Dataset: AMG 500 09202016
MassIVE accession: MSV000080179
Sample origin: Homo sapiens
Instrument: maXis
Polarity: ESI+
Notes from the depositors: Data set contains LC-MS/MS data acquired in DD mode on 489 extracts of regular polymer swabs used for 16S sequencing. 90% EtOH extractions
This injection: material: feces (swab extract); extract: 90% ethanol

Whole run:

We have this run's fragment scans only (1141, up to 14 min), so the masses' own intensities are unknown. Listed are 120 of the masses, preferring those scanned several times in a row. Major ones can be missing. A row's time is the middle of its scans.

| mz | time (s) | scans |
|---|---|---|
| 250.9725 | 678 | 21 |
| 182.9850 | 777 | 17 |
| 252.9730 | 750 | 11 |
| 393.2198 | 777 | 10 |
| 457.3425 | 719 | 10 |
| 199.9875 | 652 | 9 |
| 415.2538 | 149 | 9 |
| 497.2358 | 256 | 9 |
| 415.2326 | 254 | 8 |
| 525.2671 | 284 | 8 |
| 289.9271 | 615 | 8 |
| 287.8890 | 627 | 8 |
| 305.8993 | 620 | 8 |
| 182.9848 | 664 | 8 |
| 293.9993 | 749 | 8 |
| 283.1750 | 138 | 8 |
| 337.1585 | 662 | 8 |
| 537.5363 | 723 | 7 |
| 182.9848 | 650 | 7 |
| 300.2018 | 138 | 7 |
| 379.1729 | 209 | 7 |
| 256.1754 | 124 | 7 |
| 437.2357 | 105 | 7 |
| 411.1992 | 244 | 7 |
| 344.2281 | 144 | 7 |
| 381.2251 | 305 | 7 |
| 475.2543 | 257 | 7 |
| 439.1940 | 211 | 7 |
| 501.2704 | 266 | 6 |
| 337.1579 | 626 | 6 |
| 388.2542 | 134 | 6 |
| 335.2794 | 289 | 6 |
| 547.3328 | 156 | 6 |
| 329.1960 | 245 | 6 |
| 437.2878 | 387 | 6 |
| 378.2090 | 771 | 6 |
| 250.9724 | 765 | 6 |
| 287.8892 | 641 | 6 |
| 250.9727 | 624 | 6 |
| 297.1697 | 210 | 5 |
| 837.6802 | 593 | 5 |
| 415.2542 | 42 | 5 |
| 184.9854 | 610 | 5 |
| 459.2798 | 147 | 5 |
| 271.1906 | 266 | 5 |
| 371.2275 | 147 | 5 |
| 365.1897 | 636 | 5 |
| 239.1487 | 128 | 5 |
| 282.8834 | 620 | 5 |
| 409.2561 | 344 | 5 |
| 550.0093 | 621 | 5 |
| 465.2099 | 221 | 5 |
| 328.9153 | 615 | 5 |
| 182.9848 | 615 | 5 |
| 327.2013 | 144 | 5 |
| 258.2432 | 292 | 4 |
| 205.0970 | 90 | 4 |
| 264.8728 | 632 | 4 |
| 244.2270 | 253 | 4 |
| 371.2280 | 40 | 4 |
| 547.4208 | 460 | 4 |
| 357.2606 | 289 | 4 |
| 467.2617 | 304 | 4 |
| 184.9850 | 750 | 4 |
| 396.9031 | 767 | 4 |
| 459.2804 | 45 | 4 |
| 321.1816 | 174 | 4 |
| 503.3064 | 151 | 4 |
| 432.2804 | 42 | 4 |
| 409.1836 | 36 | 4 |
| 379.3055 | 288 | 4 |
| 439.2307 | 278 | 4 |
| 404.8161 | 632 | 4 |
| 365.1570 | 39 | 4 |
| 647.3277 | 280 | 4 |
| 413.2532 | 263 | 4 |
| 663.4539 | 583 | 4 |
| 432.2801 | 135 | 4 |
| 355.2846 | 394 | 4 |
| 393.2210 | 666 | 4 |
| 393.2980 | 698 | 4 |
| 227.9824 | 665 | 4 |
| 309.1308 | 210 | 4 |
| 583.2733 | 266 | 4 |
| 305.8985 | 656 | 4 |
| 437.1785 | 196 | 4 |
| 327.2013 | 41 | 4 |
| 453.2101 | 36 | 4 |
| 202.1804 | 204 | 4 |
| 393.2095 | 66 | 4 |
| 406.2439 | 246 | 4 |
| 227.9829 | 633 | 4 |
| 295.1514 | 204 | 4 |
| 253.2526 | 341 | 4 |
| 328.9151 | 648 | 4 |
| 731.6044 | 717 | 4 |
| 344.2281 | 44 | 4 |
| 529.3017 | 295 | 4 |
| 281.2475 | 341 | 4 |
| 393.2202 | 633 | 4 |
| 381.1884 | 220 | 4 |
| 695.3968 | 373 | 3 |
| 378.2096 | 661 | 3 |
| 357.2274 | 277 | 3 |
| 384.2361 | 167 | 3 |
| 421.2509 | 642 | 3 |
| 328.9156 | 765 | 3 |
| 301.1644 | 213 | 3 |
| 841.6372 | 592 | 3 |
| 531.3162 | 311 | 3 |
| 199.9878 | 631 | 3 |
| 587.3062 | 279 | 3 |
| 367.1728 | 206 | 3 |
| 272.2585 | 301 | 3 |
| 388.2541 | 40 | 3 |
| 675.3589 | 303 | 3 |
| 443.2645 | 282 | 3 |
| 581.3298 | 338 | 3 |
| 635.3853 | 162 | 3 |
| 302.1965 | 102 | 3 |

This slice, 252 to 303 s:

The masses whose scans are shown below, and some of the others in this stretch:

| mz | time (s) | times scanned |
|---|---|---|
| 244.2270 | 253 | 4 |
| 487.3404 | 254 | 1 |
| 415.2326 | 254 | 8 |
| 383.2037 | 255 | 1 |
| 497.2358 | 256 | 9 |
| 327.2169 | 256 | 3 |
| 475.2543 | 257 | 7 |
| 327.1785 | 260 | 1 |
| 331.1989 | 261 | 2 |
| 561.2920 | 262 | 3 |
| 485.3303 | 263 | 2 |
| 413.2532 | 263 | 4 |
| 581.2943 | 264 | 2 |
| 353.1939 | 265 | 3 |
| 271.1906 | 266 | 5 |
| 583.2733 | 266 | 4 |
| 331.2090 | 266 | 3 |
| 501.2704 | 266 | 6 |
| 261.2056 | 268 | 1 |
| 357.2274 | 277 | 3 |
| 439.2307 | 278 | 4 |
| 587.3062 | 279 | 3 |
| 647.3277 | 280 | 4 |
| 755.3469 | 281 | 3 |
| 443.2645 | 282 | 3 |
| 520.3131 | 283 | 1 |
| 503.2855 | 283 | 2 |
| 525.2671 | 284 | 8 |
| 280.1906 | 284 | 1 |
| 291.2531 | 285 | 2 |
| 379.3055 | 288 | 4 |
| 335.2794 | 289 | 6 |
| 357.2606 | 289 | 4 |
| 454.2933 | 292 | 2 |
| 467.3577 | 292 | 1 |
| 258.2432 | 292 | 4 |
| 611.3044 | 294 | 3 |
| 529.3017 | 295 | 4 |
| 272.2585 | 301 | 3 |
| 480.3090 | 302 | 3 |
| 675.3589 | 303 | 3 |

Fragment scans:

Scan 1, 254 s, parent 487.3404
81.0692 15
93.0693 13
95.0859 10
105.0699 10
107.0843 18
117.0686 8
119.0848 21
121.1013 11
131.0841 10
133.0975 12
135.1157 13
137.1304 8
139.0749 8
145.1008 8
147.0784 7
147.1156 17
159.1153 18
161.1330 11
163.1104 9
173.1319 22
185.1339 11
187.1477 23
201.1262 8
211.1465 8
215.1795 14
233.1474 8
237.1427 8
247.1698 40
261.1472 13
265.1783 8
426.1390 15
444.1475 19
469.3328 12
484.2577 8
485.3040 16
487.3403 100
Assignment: The ion is C30H47O5+.
Peak assignments: 487.3403: C30H47O5+ precursor; 265.1783: C16H25O3+; 261.1472: C16H21O3+; 247.1698: C16H23O2+; 215.1795: C16H23+; 211.1465: C16H19+; 201.1262: C14H17O+; 187.1477: C14H19+; 173.1319: C13H17+; 163.1104: C11H15O+; 159.1153: C12H15+; 147.1156: C11H15+; 145.1008: C11H13+; 139.0749: C8H11O2+; 135.1157: C10H15+; 131.0841: C10H11+; 121.1013: C9H13+; 119.0848: C9H11+; 117.0686: C9H9+; 107.0843: C8H11+; 105.0699: C8H9+; 95.0859: C7H11+; 93.0693: C7H9+; 81.0692: C6H9+

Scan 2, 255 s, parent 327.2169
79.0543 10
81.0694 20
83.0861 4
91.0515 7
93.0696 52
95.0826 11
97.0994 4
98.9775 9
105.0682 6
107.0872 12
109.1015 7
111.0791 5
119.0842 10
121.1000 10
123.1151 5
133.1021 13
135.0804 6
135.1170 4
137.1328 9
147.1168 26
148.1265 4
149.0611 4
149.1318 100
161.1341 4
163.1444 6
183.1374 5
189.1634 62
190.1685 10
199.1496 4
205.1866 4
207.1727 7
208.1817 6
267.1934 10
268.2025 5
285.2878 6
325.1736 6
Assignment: Likely formula C18H30O5 ([M+H]+, ion C18H31O5+).
Peak assignments: 267.1934: C16H27O3+ (loss of C2H4O2); 207.1727: C14H23O+; 189.1634: C14H21+; 183.1374: C11H19O2+; 149.1318: C11H17+; 147.1168: C11H15+; 137.1328: C10H17+; 135.1170: C10H15+; 135.0804: C9H11O+; 121.1000: C9H13+; 119.0842: C9H11+; 111.0791: C7H11O+; 109.1015: C8H13+; 93.0696: C7H9+; 83.0861: C6H11+; 81.0694: C6H9+; 79.0543: C6H7+

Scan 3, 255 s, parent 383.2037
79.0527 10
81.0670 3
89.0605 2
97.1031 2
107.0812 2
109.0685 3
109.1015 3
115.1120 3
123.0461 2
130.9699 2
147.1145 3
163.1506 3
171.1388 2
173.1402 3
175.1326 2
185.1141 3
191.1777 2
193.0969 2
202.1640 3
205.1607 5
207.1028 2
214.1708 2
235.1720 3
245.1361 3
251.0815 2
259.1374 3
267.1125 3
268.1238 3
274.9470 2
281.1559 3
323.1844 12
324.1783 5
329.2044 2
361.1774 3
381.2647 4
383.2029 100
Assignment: Ion formula probably C18H32NaO7+.

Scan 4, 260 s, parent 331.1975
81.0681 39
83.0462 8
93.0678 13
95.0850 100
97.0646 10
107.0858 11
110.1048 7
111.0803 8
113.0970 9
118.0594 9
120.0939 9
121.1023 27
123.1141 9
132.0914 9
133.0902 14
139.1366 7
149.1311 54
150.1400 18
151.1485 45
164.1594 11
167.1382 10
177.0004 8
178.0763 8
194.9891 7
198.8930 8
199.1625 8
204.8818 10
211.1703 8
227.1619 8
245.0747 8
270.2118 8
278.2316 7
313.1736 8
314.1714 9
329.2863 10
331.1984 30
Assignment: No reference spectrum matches. No formula scored well. Low-mass fragments fit 151.1485 C11H19+, 149.1311 C11H17+, 111.0803 C7H11O+, 107.0858 C8H11+, 95.0850 C7H11+.

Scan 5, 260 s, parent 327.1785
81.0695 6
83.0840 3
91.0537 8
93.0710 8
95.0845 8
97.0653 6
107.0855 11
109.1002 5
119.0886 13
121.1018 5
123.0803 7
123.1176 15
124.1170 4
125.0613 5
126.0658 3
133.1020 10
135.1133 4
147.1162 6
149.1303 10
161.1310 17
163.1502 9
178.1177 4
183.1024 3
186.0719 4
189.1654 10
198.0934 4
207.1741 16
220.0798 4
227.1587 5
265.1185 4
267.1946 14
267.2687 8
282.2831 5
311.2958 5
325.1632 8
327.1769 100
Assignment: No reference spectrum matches. No formula scored well. Low-mass fragments fit 147.1162 C11H15+, 123.0803 C8H11O+, 109.1002 C8H13+, 107.0855 C8H11+, 97.0653 C6H9O+, 95.0845 C7H11+, 91.0537 C7H7+, 81.0695 C6H9+.

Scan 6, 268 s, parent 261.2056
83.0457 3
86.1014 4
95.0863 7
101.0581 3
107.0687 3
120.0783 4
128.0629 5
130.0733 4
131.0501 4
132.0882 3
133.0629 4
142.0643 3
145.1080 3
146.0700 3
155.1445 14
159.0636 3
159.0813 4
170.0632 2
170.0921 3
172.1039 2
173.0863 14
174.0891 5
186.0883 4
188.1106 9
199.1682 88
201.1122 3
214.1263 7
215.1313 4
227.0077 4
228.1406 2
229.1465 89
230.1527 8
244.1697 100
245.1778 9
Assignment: Ion formula probably C14H29O4+. A better scan would help confirm this. Some main peaks are unassigned, so the spectrum may be mixed.

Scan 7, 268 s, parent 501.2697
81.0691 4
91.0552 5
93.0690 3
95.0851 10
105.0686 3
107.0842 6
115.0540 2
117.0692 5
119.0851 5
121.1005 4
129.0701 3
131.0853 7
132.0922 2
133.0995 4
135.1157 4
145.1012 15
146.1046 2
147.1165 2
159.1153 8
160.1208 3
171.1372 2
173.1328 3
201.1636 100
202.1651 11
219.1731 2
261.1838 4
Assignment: Ion formula probably C25H41O10+.
Peak assignments: 201.1636: C15H21+; 159.1153: C12H15+; 145.1012: C11H13+; 131.0853: C10H11+; 119.0851: C9H11+; 117.0692: C9H9+; 107.0842: C8H11+; 95.0851: C7H11+

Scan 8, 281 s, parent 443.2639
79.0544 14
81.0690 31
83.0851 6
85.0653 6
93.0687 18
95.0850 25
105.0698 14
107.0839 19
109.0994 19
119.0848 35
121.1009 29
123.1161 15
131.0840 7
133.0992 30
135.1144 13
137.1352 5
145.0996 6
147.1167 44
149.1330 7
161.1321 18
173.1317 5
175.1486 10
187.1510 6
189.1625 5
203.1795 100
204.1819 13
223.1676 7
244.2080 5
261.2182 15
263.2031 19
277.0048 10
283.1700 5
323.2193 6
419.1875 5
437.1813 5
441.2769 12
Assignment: Likely formula C23H38O8 ([M+H]+, ion C23H39O8+).
Peak assignments: 323.2193: C19H31O4+; 223.1676: C14H23O2+; 203.1795: C15H23+; 189.1625: C14H21+; 173.1317: C13H17+; 161.1321: C12H17+; 147.1167: C11H15+; 145.0996: C11H13+; 131.0840: C10H11+; 123.1161: C9H15+; 121.1009: C9H13+; 119.0848: C9H11+; 105.0698: C8H9+; 95.0850: C7H11+; 93.0687: C7H9+; 85.0653: C5H9O+; 83.0851: C6H11+; 81.0690: C6H9+; 79.0544: C6H7+

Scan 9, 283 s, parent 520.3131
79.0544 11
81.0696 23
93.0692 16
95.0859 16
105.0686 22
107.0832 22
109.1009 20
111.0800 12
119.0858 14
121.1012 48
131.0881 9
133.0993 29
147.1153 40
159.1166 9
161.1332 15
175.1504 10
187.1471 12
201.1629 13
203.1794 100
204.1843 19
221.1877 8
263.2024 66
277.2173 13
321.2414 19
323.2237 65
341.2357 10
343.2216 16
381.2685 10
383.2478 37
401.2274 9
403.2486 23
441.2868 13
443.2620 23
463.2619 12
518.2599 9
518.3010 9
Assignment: The ion is C25H46NO10+.
Peak assignments: 443.2620: C23H39O8+ (loss of C2H7NO2); 403.2486: C24H35O5+; 341.2357: C22H31NO2+•; 323.2237: C22H29NO+•; 321.2414: C20H33O3+; 221.1877: C15H25O+; 203.1794: C15H23+; 201.1629: C15H21+; 187.1471: C14H19+; 159.1166: C12H15+; 147.1153: C11H15+; 121.1012: C9H13+; 119.0858: C9H11+; 111.0800: C7H11O+; 109.1009: C8H13+; 105.0686: C8H9+; 95.0859: C7H11+; 93.0692: C7H9+; 81.0696: C6H9+; 79.0544: C6H7+

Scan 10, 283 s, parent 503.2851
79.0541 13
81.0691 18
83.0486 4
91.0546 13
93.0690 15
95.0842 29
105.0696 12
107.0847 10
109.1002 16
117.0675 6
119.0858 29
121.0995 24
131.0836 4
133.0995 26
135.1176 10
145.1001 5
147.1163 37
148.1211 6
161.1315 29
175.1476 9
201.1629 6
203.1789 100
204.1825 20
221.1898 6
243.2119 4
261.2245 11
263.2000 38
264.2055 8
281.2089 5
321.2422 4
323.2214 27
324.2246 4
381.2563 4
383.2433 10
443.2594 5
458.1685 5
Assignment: The ion is C25H43O10+. This ion alone may not settle the call.
Peak assignments: 443.2594: C23H39O8+ (loss of C2H4O2); 383.2433: C21H35O6+; 323.2214: C19H31O4+; 321.2422: C20H33O3+; 281.2089: C17H29O3+; 263.2000: C17H27O2+; 221.1898: C15H25O+; 203.1789: C15H23+; 201.1629: C15H21+; 175.1476: C13H19+; 161.1315: C12H17+; 147.1163: C11H15+; 145.1001: C11H13+; 133.0995: C10H13+; 119.0858: C9H11+; 109.1002: C8H13+; 107.0847: C8H11+; 105.0696: C8H9+; 95.0842: C7H11+; 93.0690: C7H9+; 91.0546: C7H7+; 83.0486: C5H7O+; 81.0691: C6H9+; 79.0541: C6H7+

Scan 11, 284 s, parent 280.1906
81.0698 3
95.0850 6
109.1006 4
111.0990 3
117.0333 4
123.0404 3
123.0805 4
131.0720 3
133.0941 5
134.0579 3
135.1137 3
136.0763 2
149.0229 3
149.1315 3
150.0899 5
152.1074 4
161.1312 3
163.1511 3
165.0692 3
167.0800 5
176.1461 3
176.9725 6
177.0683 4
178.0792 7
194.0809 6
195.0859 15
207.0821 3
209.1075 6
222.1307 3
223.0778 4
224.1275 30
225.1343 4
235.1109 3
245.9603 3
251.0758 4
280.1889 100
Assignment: The ion is C16H26NO3+.
Peak assignments: 280.1889: C16H26NO3+ precursor; 225.1343: C12H19NO3+•; 224.1275: C12H18NO3+ (loss of C4H8); 194.0809: C10H12NO3+ (loss of C6H14); 161.1312: C12H17+; 152.1074: C9H14NO+; 150.0899: C9H12NO+; 149.1315: C11H17+; 149.0229: C8H5O3+; 131.0720: C9H9N+•; 123.0805: C8H11O+; 117.0333: C8H5O+; 109.1006: C8H13+; 95.0850: C7H11+; 81.0698: C6H9+

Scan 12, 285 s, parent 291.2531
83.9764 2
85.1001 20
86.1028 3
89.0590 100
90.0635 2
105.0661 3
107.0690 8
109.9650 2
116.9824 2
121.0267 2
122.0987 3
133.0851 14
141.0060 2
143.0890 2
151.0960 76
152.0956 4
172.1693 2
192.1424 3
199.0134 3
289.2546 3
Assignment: Likely formula C16H34O4 ([M+H]+, ion C16H35O4+). Likely class: Organooxygen compounds.
Peak assignments: 151.0960: C6H15O4+; 107.0690: C4H11O3+; 85.1001: C6H13+

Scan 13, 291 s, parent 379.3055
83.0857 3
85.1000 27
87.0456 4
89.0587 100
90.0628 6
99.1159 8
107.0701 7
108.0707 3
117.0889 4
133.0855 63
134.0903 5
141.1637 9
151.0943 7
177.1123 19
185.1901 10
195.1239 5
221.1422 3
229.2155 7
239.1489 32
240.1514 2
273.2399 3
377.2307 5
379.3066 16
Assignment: Level 3: related to the [M+H]+ ion of Laureth-5, CCCCCCCCCCCCOCCOCCOCCOCCOCCO, with -C2H4 (-28.0313 Da). Formula C20H42O6, [M+H]+. Likely change: C2H4 fewer (chain two carbons shorter). The link is tentative.
Peak assignments: 379.3066: C20H43O6+ precursor; 239.1489: C10H23O6+; 177.1123: C8H17O4+; 141.1637: C10H21+; 133.0855: C6H13O3+; 99.1159: C7H15+; 89.0587: C4H9O2+; 85.1000: C6H13+; 83.0857: C6H11+

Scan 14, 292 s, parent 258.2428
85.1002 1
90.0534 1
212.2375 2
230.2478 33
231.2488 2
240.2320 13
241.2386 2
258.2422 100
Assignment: Likely formula C15H31NO2 ([M+H]+, ion C15H32NO2+).
Peak assignments: 258.2422: C15H32NO2+ precursor; 240.2320: C15H30NO+ (loss of H2O); 230.2478: C14H32NO+ (loss of CO); 212.2375: C14H30N+ (loss of CH2O2)

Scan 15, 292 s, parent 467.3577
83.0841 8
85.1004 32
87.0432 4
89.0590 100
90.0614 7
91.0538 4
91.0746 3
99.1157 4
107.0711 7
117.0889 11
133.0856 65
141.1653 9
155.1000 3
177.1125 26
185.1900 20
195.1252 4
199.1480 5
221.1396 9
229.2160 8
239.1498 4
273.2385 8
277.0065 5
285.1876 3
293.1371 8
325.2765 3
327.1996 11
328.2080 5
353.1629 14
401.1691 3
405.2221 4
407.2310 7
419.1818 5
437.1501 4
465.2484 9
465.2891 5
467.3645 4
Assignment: Likely formula C24H50O8 ([M+H]+, ion C24H51O8+). Likely class: Organooxygen compounds.
Peak assignments: 327.1996: C14H31O8+; 229.2160: C14H29O2+; 199.1480: C15H19+; 185.1900: C12H25O+; 177.1125: C8H17O4+; 133.0856: C6H13O3+; 99.1157: C7H15+; 89.0590: C4H9O2+; 87.0432: C4H7O2+; 85.1004: C6H13+; 83.0841: C6H11+
Ranked candidates for C24H50O8 [M+H]+: CCCCCCCCCCOCCOCCOCCOCCOCCOCCOCCO, p=47%; none of these, p=53%

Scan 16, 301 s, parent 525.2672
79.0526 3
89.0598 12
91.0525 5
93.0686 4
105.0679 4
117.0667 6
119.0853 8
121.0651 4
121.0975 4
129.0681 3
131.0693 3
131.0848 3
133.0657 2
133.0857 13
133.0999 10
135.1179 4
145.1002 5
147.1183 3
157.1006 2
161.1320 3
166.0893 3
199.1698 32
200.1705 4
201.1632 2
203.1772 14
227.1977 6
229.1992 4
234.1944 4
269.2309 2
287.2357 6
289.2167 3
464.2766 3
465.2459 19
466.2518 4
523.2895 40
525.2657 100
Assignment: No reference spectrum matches. No formula scored well. Neutral losses: C2H4O2 to 465.2459. Low-mass fragments fit 161.1320 C12H17+, 157.1006 C12H13+, 145.1002 C11H13+, 133.0999 C10H13+, 133.0857 C6H13O3+, 131.0848 C10H11+, 121.0651 C8H9O+, 119.0853 C9H11+, 89.0598 C4H9O2+.

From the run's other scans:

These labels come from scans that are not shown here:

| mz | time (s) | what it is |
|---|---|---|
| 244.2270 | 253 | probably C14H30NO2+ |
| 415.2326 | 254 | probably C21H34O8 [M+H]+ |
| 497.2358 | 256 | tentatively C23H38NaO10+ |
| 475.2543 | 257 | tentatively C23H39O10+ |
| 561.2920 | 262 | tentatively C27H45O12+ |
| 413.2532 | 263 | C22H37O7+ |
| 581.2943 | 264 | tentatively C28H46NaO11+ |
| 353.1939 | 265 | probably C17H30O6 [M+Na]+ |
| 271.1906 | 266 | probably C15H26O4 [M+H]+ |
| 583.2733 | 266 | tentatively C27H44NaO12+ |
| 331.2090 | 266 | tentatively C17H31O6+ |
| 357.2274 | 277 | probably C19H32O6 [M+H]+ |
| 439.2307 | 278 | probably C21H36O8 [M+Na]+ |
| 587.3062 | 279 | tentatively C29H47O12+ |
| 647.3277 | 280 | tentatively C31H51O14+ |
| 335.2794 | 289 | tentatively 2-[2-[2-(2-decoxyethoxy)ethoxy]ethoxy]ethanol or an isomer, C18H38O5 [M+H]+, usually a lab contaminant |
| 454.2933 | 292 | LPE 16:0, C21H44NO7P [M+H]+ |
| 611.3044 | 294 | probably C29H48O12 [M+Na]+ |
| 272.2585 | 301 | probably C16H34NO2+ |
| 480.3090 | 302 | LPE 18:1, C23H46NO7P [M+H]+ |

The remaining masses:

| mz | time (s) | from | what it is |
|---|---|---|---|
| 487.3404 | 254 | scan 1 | C30H47O5+ |
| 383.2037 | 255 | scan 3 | tentatively C18H32NaO7+ |
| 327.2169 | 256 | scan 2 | probably C18H30O5 [M+H]+ |
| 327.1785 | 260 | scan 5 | not assigned |
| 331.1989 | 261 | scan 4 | not assigned |
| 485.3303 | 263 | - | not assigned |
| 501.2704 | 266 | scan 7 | tentatively C25H41O10+ |
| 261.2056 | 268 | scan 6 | tentatively C14H29O4+ (the spectrum may be mixed) |
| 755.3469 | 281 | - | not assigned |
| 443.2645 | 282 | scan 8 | probably C23H38O8 [M+H]+ |
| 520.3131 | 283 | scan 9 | C25H46NO10+ |
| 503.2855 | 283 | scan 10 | probably C25H43O10+ |
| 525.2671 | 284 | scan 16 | not assigned |
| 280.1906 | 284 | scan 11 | C16H26NO3+ |
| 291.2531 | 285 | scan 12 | probably C16H34O4 [M+H]+, in a PEG-type series, so probably a contaminant |
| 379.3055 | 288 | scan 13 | probably C20H42O6 [M+H]+, in a PEG-type series, so probably a contaminant |
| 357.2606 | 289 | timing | probably [M+Na]+ of the molecule that gives 335.2794 (C18H38O5), usually a lab contaminant |
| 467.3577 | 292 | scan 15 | probably C24H50O8 [M+H]+, in a PEG-type series, so probably a contaminant |
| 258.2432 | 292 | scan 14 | probably C15H31NO2 [M+H]+ |
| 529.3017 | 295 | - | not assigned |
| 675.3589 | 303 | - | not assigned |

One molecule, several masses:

- At 289 s, 2 masses probably come from one molecule, tentatively 2-[2-[2-(2-decoxyethoxy)ethoxy]ethoxy]ethanol or an isomer (C18H38O5), usually a lab contaminant: 335.2794 [M+H]+ and 357.2606 [M+Na]+.